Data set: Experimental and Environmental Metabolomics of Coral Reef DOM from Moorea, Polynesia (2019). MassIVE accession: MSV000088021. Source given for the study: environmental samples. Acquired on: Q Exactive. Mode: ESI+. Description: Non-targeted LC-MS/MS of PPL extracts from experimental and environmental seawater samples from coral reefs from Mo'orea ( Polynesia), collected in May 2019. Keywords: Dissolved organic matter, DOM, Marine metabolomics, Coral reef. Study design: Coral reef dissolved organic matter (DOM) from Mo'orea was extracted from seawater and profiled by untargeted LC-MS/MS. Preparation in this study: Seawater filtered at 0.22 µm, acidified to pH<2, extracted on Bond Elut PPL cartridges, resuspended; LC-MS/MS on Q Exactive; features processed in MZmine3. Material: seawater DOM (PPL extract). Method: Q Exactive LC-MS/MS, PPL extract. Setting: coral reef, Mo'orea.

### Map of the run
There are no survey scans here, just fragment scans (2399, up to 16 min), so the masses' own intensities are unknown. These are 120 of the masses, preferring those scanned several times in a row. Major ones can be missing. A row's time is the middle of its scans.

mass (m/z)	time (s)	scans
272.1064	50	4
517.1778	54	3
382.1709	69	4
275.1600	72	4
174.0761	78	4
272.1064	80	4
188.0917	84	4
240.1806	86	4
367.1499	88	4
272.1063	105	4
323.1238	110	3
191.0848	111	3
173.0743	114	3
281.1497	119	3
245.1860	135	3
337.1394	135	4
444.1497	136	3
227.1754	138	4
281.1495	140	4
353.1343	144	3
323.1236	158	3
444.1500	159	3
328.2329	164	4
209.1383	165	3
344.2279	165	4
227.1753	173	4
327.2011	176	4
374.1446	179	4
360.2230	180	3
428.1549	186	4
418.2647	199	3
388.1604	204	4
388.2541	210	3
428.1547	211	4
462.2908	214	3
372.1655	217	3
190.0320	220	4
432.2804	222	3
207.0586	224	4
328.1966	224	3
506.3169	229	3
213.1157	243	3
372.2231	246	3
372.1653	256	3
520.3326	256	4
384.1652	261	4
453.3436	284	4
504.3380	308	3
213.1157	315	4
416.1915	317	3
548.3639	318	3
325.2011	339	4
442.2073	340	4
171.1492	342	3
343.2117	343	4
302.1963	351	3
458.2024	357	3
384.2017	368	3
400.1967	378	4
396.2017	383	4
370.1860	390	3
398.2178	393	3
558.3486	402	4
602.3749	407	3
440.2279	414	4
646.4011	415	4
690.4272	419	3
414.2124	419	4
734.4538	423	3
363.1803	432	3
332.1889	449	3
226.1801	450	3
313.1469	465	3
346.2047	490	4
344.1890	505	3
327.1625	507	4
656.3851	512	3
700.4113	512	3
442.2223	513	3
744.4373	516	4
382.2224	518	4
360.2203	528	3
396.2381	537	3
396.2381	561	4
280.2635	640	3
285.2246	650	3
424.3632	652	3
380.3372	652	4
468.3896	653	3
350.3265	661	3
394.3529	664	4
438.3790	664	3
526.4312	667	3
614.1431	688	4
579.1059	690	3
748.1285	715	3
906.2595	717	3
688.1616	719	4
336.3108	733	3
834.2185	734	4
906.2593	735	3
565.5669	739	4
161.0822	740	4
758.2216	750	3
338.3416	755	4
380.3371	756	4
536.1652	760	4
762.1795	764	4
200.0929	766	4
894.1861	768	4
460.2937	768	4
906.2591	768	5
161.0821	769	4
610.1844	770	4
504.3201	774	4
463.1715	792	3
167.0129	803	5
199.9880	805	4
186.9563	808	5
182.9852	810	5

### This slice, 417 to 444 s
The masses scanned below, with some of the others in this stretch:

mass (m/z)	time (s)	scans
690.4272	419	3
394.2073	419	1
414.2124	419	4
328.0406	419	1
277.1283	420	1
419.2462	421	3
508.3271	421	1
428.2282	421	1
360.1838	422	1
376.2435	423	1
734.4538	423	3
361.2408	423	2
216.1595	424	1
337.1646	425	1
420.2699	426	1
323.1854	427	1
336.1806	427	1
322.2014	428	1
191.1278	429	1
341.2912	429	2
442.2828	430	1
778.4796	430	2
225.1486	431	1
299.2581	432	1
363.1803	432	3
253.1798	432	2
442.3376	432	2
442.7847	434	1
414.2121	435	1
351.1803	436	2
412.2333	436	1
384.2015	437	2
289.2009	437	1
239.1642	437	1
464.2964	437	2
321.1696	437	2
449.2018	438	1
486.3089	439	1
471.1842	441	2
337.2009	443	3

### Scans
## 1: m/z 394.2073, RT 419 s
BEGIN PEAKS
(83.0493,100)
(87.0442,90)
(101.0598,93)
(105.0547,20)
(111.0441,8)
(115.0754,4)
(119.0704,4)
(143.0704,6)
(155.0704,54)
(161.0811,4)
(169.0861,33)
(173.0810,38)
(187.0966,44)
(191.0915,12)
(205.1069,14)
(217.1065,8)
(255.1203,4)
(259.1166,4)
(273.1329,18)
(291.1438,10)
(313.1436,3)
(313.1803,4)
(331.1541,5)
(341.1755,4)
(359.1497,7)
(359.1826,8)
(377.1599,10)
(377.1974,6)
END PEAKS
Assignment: C17H32NO9+; most likely C17H28O9 as [M+NH4]+. No structure assigned. Confidence 0.99. Class: Carboxylic acids and derivatives.
Possible structures for C17H28O9 [M+NH4]+ (probability): CCC(O)CC(=O)OC(C)CC(=O)OC(C)CC(=O)OC(C)CC(=O)O (in silico) 9%; COC(=O)CC(C)OC(=O)CC(C)OC(=O)CC(C)OC(=O)CC(C)O (in silico) 3%; something else 88%
Peak assignments: 83.0493 C5H7O+; 87.0442 C4H7O2+; 101.0598 C5H9O2+; 105.0547 C4H9O3+; 111.0441 C6H7O2+; 143.0704 C7H11O3+; 155.0704 C8H11O3+; 161.0811 C7H13O4+; 169.0861 C9H13O3+; 173.0810 C8H13O4+; 187.0966 C9H15O4+; 191.0915 C8H15O5+; 205.1069 C9H17O5+; 217.1065 C10H17O5+; 273.1329 C13H21O6+; 291.1438 C13H23O7+

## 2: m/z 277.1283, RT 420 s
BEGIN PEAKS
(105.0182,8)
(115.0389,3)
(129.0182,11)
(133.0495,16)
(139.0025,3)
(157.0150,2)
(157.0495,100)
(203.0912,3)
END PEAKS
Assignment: Triethyl citrate, C12H20O7, [M+H]+, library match (level 2). SMILES CCOC(=O)CC(O)(CC(=O)OCC)C(=O)OCC. Belongs to Organic acids and derivatives / Carboxylic acids and derivatives.
Peak assignments: 105.0182 C3H5O4+; 115.0389 C5H7O3+; 129.0182 C5H5O4+; 133.0495 C5H9O4+; 157.0495 C7H9O4+; 203.0912 C9H15O5+ loss of C3H6O2

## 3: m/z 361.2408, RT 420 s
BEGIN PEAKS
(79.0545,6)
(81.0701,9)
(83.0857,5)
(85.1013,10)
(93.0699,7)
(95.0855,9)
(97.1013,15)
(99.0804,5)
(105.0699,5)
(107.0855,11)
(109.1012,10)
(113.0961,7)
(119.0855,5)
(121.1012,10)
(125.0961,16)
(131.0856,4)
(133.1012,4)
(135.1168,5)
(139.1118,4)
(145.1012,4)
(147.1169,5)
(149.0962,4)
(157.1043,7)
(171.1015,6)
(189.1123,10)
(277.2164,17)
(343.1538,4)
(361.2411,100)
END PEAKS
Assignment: Formula candidates: C19H37O4S+, score 0.58. Top candidate: [M+H]+ of C19H36O4S. Under C19H37O4S+: fragment formulas: 277.2164 C18H29O2+, 189.1123 C9H17O4+, 171.1015 C9H15O3+, 157.1043 C9H17S+, 149.0962 C10H13O+, 147.1169 C11H15+, 145.1012 C11H13+, 139.1118 C9H15O+, 135.1168 C10H15+, 133.1012 C10H13+, 131.0856 C10H11+, 125.0961 C8H13O+, 121.1012 C9H13+, 119.0855 C9H11+, 113.0961 C7H13O+, 109.1012 C8H13+, 107.0855 C8H11+, 105.0699 C8H9+, 99.0804 C6H11O+, 97.1013 C7H13+, 95.0855 C7H11+, 93.0699 C7H9+, 85.1013 C6H13+, 83.0857 C6H11+, 81.0701 C6H9+, 79.0545 C6H7+.

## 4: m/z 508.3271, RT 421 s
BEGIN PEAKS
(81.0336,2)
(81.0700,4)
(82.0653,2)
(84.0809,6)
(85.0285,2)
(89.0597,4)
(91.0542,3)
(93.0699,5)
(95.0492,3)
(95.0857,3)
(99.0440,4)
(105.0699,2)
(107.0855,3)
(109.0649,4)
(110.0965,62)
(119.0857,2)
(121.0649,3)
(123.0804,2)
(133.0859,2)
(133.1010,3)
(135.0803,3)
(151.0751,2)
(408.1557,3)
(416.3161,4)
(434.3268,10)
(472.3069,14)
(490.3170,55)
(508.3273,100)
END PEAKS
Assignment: Ion formula C28H46NO7+; adduct and structure open. Confidence 1.00.
Peak assignments: 81.0700 C6H9+; 84.0809 C5H10N+; 91.0542 C7H7+; 93.0699 C7H9+; 95.0492 C6H7O+; 95.0857 C7H11+; 99.0440 C5H7O2+; 107.0855 C8H11+; 109.0649 C7H9O+; 110.0965 C7H12N+; 121.0649 C8H9O+; 133.1010 C10H13+; 135.0803 C9H11O+; 416.3161 C26H42NO3+ loss of C2H4O4; 434.3268 C26H44NO4+ loss of C2H2O3; 472.3069 C28H42NO5+ loss of 2 H2O; 490.3170 C28H44NO6+ loss of H2O; 508.3273 C28H46NO7+ precursor

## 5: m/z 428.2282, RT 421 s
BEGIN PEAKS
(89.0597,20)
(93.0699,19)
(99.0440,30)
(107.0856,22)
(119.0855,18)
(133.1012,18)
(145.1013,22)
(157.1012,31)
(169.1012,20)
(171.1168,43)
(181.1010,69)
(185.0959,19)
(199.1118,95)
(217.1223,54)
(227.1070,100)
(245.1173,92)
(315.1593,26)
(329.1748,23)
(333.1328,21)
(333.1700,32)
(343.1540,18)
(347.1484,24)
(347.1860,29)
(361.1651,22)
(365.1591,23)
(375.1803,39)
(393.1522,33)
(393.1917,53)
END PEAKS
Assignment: C21H34NO8+; most likely C21H30O8 as [M+NH4]+. No structure assigned. Confidence 0.98. Class: Prenol lipids.
Peak assignments: 89.0597 C4H9O2+; 93.0699 C7H9+; 99.0440 C5H7O2+; 107.0856 C8H11+; 119.0855 C9H11+; 133.1012 C10H13+; 145.1013 C11H13+; 157.1012 C12H13+; 169.1012 C13H13+; 171.1168 C13H15+; 181.1010 C14H13+; 185.0959 C13H13O+; 199.1118 C14H15O+; 217.1223 C14H17O2+; 227.1070 C15H15O2+; 315.1593 C19H23O4+; 329.1748 C20H25O4+; 333.1328 C18H21O6+; 333.1700 C19H25O5+; 343.1540 C20H23O5+; 347.1484 C19H23O6+; 347.1860 C20H27O5+; 361.1651 C20H25O6+; 365.1591 C19H25O7+; 375.1803 C21H27O6+ loss of 2 H2O + NH3; 393.1917 C21H29O7+ loss of H2O + NH3

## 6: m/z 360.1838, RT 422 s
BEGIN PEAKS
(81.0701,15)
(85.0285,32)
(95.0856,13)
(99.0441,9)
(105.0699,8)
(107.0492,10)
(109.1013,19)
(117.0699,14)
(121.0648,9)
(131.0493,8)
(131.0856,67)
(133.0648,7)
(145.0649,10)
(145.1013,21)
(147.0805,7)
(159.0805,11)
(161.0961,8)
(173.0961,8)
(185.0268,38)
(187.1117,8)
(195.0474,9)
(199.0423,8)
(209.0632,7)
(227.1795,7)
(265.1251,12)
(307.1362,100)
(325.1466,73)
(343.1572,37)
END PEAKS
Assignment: Ion formula C17H30NO5S+; adduct and structure open. Confidence 0.99.
Peak assignments: 81.0701 C6H9+; 85.0285 C4H5O2+; 95.0856 C7H11+; 99.0441 C5H7O2+; 105.0699 C8H9+; 107.0492 C7H7O+; 109.1013 C8H13+; 117.0699 C9H9+; 121.0648 C8H9O+; 131.0493 C9H7O+; 131.0856 C10H11+; 133.0648 C9H9O+; 145.0649 C10H9O+; 145.1013 C11H13+; 147.0805 C10H11O+; 159.0805 C11H11O+; 161.0961 C11H13O+; 173.0961 C12H13O+; 185.0268 C8H9O3S+; 187.1117 C13H15O+; 195.0474 C10H11O2S+; 199.0423 C9H11O3S+; 265.1251 C15H21O2S+; 307.1362 C17H23O3S+ loss of 2 H2O + NH3; 325.1466 C17H25O4S+ loss of H2O + NH3; 343.1572 C17H27O5S+ loss of NH3

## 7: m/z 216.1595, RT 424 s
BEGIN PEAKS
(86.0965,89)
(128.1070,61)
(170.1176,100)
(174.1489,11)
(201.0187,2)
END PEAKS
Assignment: C11H21NO3, seen as [M+H]+; assigned to Ethyl 3-(N-butylacetamido)propionate, CCCCN(CCC(=O)OCC)C(C)=O. Confidence 0.96. Class: Carboxylic acids and derivatives.
Possible structures for C11H21NO3 [M+H]+ (probability): Ethyl 3-(N-butylacetamido)propionate, CCCCN(CCC(=O)OCC)C(C)=O 96%; something else 4%
Peak assignments: 86.0965 C5H12N+; 128.1070 C7H14NO+ from *CN(CCCC)C(C)=O; 170.1176 C9H16NO2+ loss of C2H6O; 174.1489 C9H20NO2+ loss of C2H2O

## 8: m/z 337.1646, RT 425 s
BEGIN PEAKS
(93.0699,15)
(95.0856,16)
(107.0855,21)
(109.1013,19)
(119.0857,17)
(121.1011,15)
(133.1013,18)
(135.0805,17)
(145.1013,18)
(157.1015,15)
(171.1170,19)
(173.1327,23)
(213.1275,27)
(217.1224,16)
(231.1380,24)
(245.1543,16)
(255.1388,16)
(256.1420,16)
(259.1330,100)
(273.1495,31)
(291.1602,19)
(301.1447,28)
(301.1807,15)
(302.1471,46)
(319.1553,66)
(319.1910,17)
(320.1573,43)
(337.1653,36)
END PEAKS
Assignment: C18H25O6+; most likely C18H24O6 as [M+H]+. No structure assigned. Confidence 0.95.
Peak assignments: 93.0699 C7H9+; 95.0856 C7H11+; 107.0855 C8H11+; 109.1013 C8H13+; 119.0857 C9H11+; 121.1011 C9H13+; 133.1013 C10H13+; 135.0805 C9H11O+; 145.1013 C11H13+; 157.1015 C12H13+; 171.1170 C13H15+; 173.1327 C13H17+; 213.1275 C15H17O+; 217.1224 C14H17O2+; 231.1380 C15H19O2+; 245.1543 C16H21O2+ loss of C2H4O4; 255.1388 C17H19O2+; 259.1330 C16H19O3+ loss of C2H6O3; 273.1495 C17H21O3+ loss of CH2O2 + H2O; 337.1653 C18H25O6+ precursor

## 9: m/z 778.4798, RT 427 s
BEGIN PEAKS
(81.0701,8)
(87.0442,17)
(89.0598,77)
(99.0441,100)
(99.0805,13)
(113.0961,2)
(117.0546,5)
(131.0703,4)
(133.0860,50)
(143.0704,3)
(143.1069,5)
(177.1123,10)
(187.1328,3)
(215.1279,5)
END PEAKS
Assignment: C35H72NO17+; most likely C35H68O17 as [M+NH4]+. No structure assigned. Confidence 0.99.
Possible structures for C35H68O17 [M+NH4]+ (probability): C#CCOCCOCCOCCOCCOCCOCCOCCOCCOCCOCCOCCOCCOCCOCCOCCOCCO 16%; something else 84%
Peak assignments: 81.0701 C6H9+; 87.0442 C4H7O2+; 89.0598 C4H9O2+; 99.0441 C5H7O2+; 99.0805 C6H11O+; 117.0546 C5H9O3+; 131.0703 C6H11O3+; 133.0860 C6H13O3+; 143.1069 C8H15O2+; 177.1123 C8H17O4+; 215.1279 C11H19O4+

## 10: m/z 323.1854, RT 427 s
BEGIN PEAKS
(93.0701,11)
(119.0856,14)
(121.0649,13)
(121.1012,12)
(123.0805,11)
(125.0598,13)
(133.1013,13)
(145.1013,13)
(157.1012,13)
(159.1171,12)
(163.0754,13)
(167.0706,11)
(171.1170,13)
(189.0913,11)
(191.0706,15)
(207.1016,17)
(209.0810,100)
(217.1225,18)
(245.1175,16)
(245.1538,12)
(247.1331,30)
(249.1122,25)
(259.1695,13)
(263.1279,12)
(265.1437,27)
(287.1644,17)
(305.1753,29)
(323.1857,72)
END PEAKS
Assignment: Ion formula C18H27O5+; adduct and structure open. Confidence 1.00.
Peak assignments: 93.0701 C7H9+; 119.0856 C9H11+; 121.0649 C8H9O+; 121.1012 C9H13+; 123.0805 C8H11O+; 125.0598 C7H9O2+; 133.1013 C10H13+; 145.1013 C11H13+; 157.1012 C12H13+; 159.1171 C12H15+; 163.0754 C10H11O2+; 167.0706 C9H11O3+; 171.1170 C13H15+; 189.0913 C12H13O2+; 191.0706 C11H11O3+; 207.1016 C12H15O3+; 209.0810 C11H13O4+; 217.1225 C14H17O2+; 245.1175 C15H17O3+; 245.1538 C16H21O2+ loss of C2H6O3; 247.1331 C15H19O3+ loss of C3H8O2; 249.1122 C14H17O4+ loss of C4H10O; 259.1695 C17H23O2+ loss of CH2O2 + H2O; 263.1279 C15H19O4+ loss of C3H8O; 265.1437 C15H21O4+ loss of C3H6O; 287.1644 C18H23O3+ loss of 2 H2O; 305.1753 C18H25O4+ loss of H2O; 323.1857 C18H27O5+ precursor

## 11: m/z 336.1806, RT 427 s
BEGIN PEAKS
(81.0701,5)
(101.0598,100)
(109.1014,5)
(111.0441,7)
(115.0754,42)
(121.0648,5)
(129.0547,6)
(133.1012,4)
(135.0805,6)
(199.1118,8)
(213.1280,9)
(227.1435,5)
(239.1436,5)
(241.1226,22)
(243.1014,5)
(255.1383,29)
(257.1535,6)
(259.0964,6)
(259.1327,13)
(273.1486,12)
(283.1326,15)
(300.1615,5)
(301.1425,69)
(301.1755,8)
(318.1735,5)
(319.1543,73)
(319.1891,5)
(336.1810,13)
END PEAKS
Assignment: Ion formula C18H26NO5+; adduct and structure open. Confidence 1.00.
Peak assignments: 81.0701 C6H9+; 101.0598 C5H9O2+; 109.1014 C8H13+; 111.0441 C6H7O2+; 115.0754 C6H11O2+; 121.0648 C8H9O+; 129.0547 C6H9O3+; 133.1012 C10H13+; 135.0805 C9H11O+; 199.1118 C14H15O+; 213.1280 C15H17O+; 227.1435 C16H19O+; 239.1436 C17H19O+; 241.1226 C16H17O2+; 243.1014 C15H15O3+; 255.1383 C17H19O2+; 257.1535 C17H21O2+ loss of CH5NO3; 259.0964 C15H15O4+; 259.1327 C16H19O3+ loss of C2H7NO2; 273.1486 C17H21O3+ loss of CH5NO2; 283.1326 C18H19O3+ loss of 2 H2O + NH3; 301.1425 C18H21O4+ loss of H2O + NH3; 319.1543 C18H23O5+ loss of NH3; 336.1810 C18H26NO5+ precursor

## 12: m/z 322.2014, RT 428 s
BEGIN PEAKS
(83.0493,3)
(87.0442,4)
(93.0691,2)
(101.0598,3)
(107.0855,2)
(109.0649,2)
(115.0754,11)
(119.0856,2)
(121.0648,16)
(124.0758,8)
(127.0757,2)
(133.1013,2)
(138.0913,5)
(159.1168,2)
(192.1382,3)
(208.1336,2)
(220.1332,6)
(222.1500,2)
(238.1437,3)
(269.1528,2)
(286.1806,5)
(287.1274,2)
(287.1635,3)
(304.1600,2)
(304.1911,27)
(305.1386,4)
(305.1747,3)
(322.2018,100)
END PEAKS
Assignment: Ion formula C18H28NO4+; adduct and structure open. Confidence 1.00.
Peak assignments: 83.0493 C5H7O+; 87.0442 C4H7O2+; 93.0691 C7H9+; 101.0598 C5H9O2+; 107.0855 C8H11+; 109.0649 C7H9O+; 115.0754 C6H11O2+; 119.0856 C9H11+; 121.0648 C8H9O+; 124.0758 C7H10NO+; 127.0757 C7H11O2+; 133.1013 C10H13+; 138.0913 C8H12NO+; 159.1168 C12H15+; 192.1382 C12H18NO+; 208.1336 C12H18NO2+; 220.1332 C13H18NO2+; 238.1437 C13H20NO3+ loss of C5H8O; 269.1528 C18H21O2+ loss of 2 H2O + NH3; 286.1806 C18H24NO2+ loss of 2 H2O; 287.1635 C18H23O3+ loss of H2O + NH3; 304.1911 C18H26NO3+ loss of H2O; 305.1747 C18H25O4+ loss of NH3; 322.2018 C18H28NO4+ precursor

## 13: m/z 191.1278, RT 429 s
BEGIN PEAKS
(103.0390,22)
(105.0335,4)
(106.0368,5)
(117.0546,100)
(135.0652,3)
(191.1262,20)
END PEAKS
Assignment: C9H19O4+; most likely C9H18O4 as [M+H]+. No structure assigned. Confidence 0.74.
Peak assignments: 103.0390 C4H7O3+ loss of C5H12O; 117.0546 C5H9O3+ loss of C4H10O; 191.1262 C9H19O4+ precursor

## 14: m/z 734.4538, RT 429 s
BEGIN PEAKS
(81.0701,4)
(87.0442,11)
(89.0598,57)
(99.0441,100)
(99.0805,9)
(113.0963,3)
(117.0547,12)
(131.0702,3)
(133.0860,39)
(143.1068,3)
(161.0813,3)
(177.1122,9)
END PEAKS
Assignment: C33H68NO16+; most likely C33H64O16 as [M+NH4]+. No structure assigned. Confidence 0.97.
Peak assignments: 81.0701 C6H9+; 87.0442 C4H7O2+; 89.0598 C4H9O2+; 99.0441 C5H7O2+; 99.0805 C6H11O+; 117.0547 C5H9O3+; 133.0860 C6H13O3+; 177.1122 C8H17O4+

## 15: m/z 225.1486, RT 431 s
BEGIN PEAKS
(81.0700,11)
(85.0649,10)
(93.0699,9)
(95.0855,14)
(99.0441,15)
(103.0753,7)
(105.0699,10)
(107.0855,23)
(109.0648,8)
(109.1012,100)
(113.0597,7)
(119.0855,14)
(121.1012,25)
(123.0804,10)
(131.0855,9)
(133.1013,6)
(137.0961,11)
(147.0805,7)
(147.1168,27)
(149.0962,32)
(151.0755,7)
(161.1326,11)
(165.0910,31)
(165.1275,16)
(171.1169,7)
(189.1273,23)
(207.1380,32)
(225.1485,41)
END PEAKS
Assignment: C13H21O3+; most likely C13H20O3 as [M+H]+. No structure assigned. Confidence 0.90.
Peak assignments: 81.0700 C6H9+; 85.0649 C5H9O+; 93.0699 C7H9+; 95.0855 C7H11+; 99.0441 C5H7O2+; 103.0753 C5H11O2+; 105.0699 C8H9+; 107.0855 C8H11+; 109.0648 C7H9O+; 109.1012 C8H13+; 113.0597 C6H9O2+; 119.0855 C9H11+; 121.1012 C9H13+; 123.0804 C8H11O+; 131.0855 C10H11+; 133.1013 C10H13+ loss of C3H8O3; 137.0961 C9H13O+ loss of C4H8O2; 147.0805 C10H11O+; 147.1168 C11H15+ loss of C2H6O3; 149.0962 C10H13O+ loss of C3H8O2; 151.0755 C9H11O2+ loss of C4H10O; 161.1326 C12H17+ loss of CH2O2 + H2O; 165.0910 C10H13O2+ loss of C3H8O; 165.1275 C11H17O+ loss of C2H4O2; 171.1169 C13H15+ loss of 3 H2O; 189.1273 C13H17O+ loss of 2 H2O; 207.1380 C13H19O2+ loss of H2O; 225.1485 C13H21O3+ precursor

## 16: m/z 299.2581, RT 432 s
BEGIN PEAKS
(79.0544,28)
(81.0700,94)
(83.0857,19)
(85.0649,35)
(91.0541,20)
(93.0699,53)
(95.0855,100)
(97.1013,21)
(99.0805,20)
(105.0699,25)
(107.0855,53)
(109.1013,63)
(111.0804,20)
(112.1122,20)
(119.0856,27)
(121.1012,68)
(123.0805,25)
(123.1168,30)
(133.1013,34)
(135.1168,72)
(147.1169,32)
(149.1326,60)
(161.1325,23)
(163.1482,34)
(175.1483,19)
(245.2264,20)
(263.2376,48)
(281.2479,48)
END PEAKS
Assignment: Ion formula C18H35O3+; adduct and structure open. Confidence 1.00.
Peak assignments: 79.0544 C6H7+; 81.0700 C6H9+; 83.0857 C6H11+; 85.0649 C5H9O+; 91.0541 C7H7+; 93.0699 C7H9+; 95.0855 C7H11+; 97.1013 C7H13+; 99.0805 C6H11O+; 105.0699 C8H9+; 107.0855 C8H11+; 109.1013 C8H13+; 111.0804 C7H11O+; 119.0856 C9H11+; 121.1012 C9H13+; 123.0805 C8H11O+; 123.1168 C9H15+; 133.1013 C10H13+; 135.1168 C10H15+; 147.1169 C11H15+; 149.1326 C11H17+; 161.1325 C12H17+; 163.1482 C12H19+; 245.2264 C18H29+ loss of 3 H2O; 263.2376 C18H31O+ loss of 2 H2O; 281.2479 C18H33O2+ loss of H2O

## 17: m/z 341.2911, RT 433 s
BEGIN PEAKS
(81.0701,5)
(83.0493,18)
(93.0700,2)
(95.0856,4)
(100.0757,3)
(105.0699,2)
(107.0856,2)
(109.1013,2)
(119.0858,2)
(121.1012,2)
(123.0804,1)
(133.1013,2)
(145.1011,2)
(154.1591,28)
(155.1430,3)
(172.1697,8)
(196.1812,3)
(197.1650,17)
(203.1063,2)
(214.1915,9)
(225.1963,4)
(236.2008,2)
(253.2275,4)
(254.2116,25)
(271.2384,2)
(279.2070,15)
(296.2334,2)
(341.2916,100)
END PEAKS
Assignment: C18H37N4O2+; most likely C18H36N4O2 as [M+H]+. No structure assigned. Confidence 0.72.
Peak assignments: 81.0701 C6H9+; 83.0493 C5H7O+; 93.0700 C7H9+; 95.0856 C7H11+; 100.0757 C5H10NO+; 105.0699 C8H9+; 107.0856 C8H11+; 109.1013 C8H13+; 119.0858 C9H11+; 121.1012 C9H13+; 123.0804 C8H11O+; 133.1013 C10H13+; 145.1011 C11H13+; 154.1591 C10H20N+; 155.1430 C10H19O+; 172.1697 C10H22NO+; 196.1812 C11H22N3+; 197.1650 C11H21N2O+; 214.1915 C11H24N3O+; 225.1963 C13H25N2O+; 236.2008 C15H26NO+; 253.2275 C15H29N2O+ loss of C3H8N2O; 254.2116 C15H28NO2+ loss of C3H9N3; 271.2384 C15H31N2O2+ loss of C3H6N2; 296.2334 C16H30N3O2+ loss of C2H7N; 341.2916 C18H37N4O2+ precursor

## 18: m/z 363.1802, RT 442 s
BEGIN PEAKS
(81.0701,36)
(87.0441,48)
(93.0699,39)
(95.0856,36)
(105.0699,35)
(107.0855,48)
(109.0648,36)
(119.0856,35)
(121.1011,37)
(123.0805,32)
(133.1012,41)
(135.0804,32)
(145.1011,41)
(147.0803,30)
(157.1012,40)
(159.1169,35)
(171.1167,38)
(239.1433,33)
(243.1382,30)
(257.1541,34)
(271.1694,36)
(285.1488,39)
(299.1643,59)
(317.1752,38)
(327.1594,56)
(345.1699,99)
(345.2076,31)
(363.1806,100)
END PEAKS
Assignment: Ion formula C20H27O6+; adduct and structure open. Confidence 1.00.
Peak assignments: 81.0701 C6H9+; 87.0441 C4H7O2+; 93.0699 C7H9+; 95.0856 C7H11+; 105.0699 C8H9+; 107.0855 C8H11+; 109.0648 C7H9O+; 119.0856 C9H11+; 121.1011 C9H13+; 123.0805 C8H11O+; 133.1012 C10H13+; 135.0804 C9H11O+; 145.1011 C11H13+; 147.0803 C10H11O+; 157.1012 C12H13+; 159.1169 C12H15+; 171.1167 C13H15+; 239.1433 C17H19O+; 243.1382 C16H19O2+; 257.1541 C17H21O2+; 271.1694 C18H23O2+ loss of C2H4O4; 285.1488 C18H21O3+ loss of C2H6O3; 299.1643 C19H23O3+ loss of CH2O2 + H2O; 317.1752 C19H25O4+ loss of CH2O2; 327.1594 C20H23O4+ loss of 2 H2O; 345.1699 C20H25O5+ loss of H2O; 363.1806 C20H27O6+ precursor

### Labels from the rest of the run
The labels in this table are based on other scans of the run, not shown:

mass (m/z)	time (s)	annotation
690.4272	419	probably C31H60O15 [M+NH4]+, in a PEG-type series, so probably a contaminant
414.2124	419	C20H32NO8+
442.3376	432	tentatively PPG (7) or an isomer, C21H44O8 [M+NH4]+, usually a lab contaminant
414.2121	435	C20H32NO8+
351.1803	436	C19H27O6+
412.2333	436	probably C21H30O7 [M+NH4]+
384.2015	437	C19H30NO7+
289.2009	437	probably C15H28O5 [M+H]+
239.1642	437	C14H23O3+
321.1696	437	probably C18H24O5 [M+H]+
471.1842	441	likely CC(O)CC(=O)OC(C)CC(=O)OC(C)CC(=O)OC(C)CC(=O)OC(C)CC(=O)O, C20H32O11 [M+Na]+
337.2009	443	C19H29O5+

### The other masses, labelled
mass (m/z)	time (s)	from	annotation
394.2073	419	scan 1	probably C17H28O9 [M+NH4]+
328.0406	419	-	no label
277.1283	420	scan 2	putatively Triethyl citrate, C12H20O7 [M+H]+, usually a lab contaminant
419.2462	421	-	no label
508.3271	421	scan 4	C28H46NO7+
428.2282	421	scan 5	probably C21H30O8 [M+NH4]+
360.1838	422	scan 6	C17H30NO5S+
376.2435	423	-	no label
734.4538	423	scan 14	probably C33H64O16 [M+NH4]+, in a PEG-type series, so probably a contaminant
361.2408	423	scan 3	no label
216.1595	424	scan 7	Ethyl 3-(N-butylacetamido)propionate, C11H21NO3 [M+H]+
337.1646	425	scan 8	probably C18H24O6 [M+H]+
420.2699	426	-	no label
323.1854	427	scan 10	C18H27O5+
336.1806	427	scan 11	C18H26NO5+
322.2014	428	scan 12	C18H28NO4+
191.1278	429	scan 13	probably C9H18O4 [M+H]+
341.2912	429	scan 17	probably C18H36N4O2 [M+H]+
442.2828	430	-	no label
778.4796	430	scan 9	probably C35H68O17 [M+NH4]+, in a PEG-type series, so probably a contaminant
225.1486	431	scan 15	probably C13H20O3 [M+H]+
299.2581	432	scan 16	C18H35O3+
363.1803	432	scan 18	C20H27O6+
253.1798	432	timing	probably [M+H-2H2O]+ of the molecule that gives 289.2009 (C15H28O5)
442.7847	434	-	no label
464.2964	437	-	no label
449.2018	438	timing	probably [M+H]+ of the molecule that gives 471.1842 (C20H32O11)
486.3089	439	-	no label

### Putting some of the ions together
- At 437 s, 2 masses probably come from one molecule, C15H28O5: 289.2009 [M+H]+ and 253.1798 [M+H-2H2O]+.
- At 441 s, 2 masses probably come from one molecule, likely CC(O)CC(=O)OC(C)CC(=O)OC(C)CC(=O)OC(C)CC(=O)OC(C)CC(=O)O (C20H32O11): 471.1842 [M+Na]+ and 449.2018 [M+H]+.